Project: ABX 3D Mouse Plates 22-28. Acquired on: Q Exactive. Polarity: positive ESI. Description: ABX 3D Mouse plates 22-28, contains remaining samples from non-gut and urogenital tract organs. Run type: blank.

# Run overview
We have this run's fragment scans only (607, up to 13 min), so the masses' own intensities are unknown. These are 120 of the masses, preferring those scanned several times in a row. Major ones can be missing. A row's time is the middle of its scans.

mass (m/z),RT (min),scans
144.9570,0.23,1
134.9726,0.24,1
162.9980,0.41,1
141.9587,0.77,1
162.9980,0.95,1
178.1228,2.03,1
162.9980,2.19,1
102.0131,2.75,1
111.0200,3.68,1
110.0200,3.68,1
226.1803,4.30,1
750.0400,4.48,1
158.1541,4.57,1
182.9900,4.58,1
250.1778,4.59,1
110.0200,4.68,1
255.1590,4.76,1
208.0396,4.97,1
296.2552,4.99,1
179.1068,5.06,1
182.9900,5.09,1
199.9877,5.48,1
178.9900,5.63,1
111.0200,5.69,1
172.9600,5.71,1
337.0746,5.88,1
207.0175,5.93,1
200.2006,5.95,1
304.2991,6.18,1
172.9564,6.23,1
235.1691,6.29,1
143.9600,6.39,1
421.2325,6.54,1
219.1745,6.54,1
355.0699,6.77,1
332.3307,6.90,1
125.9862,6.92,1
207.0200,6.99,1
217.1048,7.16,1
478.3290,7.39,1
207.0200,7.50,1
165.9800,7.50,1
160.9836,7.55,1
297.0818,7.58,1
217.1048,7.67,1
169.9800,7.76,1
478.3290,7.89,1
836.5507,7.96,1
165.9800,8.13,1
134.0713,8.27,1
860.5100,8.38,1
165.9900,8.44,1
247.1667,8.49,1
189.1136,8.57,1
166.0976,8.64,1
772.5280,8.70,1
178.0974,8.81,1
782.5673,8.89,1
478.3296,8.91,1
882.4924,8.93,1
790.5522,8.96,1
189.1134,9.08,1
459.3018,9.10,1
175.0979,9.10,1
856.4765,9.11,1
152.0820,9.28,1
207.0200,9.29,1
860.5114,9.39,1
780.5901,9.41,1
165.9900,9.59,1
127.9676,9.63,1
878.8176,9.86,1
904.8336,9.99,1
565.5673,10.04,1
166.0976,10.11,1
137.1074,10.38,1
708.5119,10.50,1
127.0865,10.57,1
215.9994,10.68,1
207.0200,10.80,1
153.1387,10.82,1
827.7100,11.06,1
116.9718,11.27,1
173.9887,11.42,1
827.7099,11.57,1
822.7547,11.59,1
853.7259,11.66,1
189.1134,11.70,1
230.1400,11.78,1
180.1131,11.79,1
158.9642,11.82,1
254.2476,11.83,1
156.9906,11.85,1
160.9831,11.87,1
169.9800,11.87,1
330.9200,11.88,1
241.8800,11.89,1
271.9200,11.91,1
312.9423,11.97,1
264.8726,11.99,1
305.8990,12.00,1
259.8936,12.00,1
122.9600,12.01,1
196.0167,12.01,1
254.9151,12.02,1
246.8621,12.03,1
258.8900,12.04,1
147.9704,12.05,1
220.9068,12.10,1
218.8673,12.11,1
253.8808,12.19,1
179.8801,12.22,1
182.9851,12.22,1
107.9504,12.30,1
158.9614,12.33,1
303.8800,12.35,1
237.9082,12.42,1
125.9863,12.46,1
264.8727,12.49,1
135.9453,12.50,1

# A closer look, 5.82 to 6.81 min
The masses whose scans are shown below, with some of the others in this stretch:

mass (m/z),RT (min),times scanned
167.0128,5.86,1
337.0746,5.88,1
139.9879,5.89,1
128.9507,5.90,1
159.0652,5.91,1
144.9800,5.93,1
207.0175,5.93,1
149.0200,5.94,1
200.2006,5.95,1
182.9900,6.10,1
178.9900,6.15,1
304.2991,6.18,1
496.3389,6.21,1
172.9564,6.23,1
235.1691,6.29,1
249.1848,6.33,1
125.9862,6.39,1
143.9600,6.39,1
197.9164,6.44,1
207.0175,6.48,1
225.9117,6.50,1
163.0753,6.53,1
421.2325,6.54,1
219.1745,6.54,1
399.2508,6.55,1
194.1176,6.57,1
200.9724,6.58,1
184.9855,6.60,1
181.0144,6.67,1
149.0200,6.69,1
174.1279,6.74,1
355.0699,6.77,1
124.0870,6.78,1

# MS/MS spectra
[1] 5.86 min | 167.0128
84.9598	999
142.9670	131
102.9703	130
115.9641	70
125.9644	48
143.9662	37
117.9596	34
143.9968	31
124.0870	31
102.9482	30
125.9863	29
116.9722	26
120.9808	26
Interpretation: Likely inorganic or metal-containing ion.

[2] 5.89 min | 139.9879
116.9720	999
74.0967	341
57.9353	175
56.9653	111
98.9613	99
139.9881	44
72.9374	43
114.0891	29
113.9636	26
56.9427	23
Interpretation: Likely inorganic or metal-containing ion. This scan alone may not settle the call.

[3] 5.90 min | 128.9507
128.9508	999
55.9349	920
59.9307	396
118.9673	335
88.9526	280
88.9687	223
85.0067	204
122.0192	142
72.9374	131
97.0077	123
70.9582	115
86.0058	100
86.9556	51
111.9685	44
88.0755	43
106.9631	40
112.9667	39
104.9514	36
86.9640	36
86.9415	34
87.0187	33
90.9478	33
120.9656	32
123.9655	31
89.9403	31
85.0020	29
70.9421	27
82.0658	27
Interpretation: Likely inorganic or metal-containing ion.

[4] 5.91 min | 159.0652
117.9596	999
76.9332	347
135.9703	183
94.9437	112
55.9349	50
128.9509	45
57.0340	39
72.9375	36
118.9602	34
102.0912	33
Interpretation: Likely inorganic or metal-containing ion.

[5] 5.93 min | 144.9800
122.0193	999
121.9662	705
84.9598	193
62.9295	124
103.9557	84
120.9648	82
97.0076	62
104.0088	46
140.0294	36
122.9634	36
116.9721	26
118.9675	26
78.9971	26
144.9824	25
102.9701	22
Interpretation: Likely inorganic or metal-containing ion.

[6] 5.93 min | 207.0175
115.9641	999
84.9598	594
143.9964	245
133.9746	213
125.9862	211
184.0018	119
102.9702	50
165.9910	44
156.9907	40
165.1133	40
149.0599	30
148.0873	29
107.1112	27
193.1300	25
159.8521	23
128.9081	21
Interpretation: Likely inorganic or metal-containing ion.

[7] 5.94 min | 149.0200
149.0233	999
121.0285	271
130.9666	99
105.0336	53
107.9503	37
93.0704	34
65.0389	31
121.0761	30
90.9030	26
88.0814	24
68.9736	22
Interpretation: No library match. Formula: undetermined.

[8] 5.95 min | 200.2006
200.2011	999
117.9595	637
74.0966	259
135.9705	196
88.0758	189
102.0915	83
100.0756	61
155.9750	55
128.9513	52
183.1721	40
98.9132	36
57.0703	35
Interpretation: C12H26NO+; most likely C12H25NO as [M+H]+. No structure assigned.

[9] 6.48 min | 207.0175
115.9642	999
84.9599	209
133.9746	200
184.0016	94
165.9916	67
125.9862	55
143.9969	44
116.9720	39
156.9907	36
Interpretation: Likely inorganic or metal-containing ion.

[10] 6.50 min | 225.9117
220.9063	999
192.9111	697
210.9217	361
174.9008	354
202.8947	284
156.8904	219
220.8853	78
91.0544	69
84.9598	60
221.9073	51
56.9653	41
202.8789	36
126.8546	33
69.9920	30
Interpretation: Likely inorganic or metal-containing ion.

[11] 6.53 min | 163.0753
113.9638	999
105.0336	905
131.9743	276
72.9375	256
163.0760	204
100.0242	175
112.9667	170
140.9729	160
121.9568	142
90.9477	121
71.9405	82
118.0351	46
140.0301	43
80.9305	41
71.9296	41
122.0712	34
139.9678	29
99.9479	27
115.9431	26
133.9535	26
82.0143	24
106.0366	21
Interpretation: Composition C10H11O2+; not identified further. Some main peaks are unassigned, so the spectrum may be mixed.

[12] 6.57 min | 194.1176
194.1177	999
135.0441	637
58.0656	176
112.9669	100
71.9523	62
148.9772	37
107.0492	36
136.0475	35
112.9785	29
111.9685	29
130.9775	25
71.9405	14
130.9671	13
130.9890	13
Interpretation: Tentatively (4-carboxyphenyl)methyl-trimethylazanium, C[N+](C)(C)Cc1ccc(C(=O)O)cc1 (C11H16NO2, [M]+).
Ranked candidates for C11H16NO2 [M]+: (4-carboxyphenyl)methyl-trimethylazanium, C[N+](C)(C)Cc1ccc(C(=O)O)cc1: 0.53 | something else: 0.47
Annotated peaks: 58.0656 C3H8N+ | 107.0492 C7H7O+ loss of C4H9NO | 135.0441 C8H7O2+ loss of C3H9N | 194.1177 C11H16NO2+ precursor

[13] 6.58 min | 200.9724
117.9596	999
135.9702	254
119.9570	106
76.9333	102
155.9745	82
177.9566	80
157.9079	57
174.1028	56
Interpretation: Likely inorganic or metal-containing ion.

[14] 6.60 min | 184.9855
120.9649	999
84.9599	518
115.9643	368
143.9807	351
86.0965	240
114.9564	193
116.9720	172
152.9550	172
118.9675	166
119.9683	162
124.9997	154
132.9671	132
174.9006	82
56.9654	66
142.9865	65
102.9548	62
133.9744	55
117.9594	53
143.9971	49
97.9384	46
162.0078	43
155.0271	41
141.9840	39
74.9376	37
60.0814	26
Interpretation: Likely inorganic or metal-containing ion.

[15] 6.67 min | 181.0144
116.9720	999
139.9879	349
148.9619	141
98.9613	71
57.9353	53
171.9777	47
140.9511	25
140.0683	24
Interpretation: Likely inorganic or metal-containing ion.

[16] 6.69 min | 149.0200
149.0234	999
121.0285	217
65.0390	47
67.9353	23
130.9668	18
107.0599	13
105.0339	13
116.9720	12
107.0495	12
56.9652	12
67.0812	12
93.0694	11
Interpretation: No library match. Formula: undetermined.

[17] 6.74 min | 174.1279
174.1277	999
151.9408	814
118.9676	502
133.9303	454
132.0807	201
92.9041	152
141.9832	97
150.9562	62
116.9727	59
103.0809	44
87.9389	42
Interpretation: Best ion formula, uncertain: C12H16N+. This scan alone may not settle the call. Some main peaks are unassigned, so the spectrum may be mixed.

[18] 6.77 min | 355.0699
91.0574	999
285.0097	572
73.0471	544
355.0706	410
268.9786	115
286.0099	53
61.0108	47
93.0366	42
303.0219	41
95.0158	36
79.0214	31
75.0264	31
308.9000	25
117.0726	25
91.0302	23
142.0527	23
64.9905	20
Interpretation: Likely siloxane background ion.

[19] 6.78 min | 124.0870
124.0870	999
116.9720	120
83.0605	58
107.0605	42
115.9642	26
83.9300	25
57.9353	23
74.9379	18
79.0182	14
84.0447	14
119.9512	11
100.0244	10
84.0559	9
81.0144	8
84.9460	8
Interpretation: Composition C6H10N3+; not identified further.

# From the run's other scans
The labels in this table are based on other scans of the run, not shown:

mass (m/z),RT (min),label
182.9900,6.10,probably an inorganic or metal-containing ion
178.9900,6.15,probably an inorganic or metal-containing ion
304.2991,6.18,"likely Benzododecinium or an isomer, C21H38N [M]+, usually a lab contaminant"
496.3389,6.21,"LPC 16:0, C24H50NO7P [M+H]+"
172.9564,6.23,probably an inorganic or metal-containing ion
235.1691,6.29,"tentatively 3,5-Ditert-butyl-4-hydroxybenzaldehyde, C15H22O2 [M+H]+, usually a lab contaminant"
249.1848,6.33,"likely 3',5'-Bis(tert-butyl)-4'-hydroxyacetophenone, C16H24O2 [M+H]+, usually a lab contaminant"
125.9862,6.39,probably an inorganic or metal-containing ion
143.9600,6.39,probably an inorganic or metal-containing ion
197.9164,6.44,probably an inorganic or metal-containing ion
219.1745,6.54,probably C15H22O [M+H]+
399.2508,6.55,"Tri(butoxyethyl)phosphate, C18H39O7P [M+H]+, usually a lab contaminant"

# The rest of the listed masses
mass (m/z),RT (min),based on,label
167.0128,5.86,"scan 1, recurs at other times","probably an inorganic or metal-containing ion (perhaps background, or a peak's tail)"
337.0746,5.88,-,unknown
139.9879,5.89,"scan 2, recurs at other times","probably an inorganic or metal-containing ion (perhaps background, or a peak's tail)"
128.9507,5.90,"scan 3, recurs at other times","probably an inorganic or metal-containing ion (perhaps background, or a peak's tail)"
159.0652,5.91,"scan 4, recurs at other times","probably an inorganic or metal-containing ion (perhaps background, or a peak's tail)"
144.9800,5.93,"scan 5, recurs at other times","probably an inorganic or metal-containing ion (perhaps background, or a peak's tail)"
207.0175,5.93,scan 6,probably an inorganic or metal-containing ion
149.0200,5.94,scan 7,unknown
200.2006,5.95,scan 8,probably C12H25NO [M+H]+
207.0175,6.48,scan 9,probably an inorganic or metal-containing ion
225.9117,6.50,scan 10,probably an inorganic or metal-containing ion
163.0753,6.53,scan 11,probably C10H11O2+ (the spectrum may be mixed)
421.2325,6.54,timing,"probably [M+Na]+ of the molecule that gives 399.2508 (Tri(butoxyethyl)phosphate), usually a lab contaminant"
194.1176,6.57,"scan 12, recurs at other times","tentatively (4-carboxyphenyl)methyl-trimethylazanium, C11H16NO2 [M]+, usually a lab contaminant (perhaps background, or a peak's tail)"
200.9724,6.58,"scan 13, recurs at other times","probably an inorganic or metal-containing ion (perhaps background, or a peak's tail)"
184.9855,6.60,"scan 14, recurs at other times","probably an inorganic or metal-containing ion (perhaps background, or a peak's tail)"
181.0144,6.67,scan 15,probably an inorganic or metal-containing ion
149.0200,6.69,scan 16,unknown
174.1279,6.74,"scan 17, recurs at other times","tentatively C12H16N+ (the spectrum may be mixed) (perhaps background, or a peak's tail)"
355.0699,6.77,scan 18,probably a siloxane background ion
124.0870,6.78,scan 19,probably C6H10N3+

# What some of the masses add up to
- At 6.55 min, 2 masses probably come from one molecule, Tri(butoxyethyl)phosphate (C18H39O7P), usually a lab contaminant: 399.2508 [M+H]+ and 421.2325 [M+Na]+.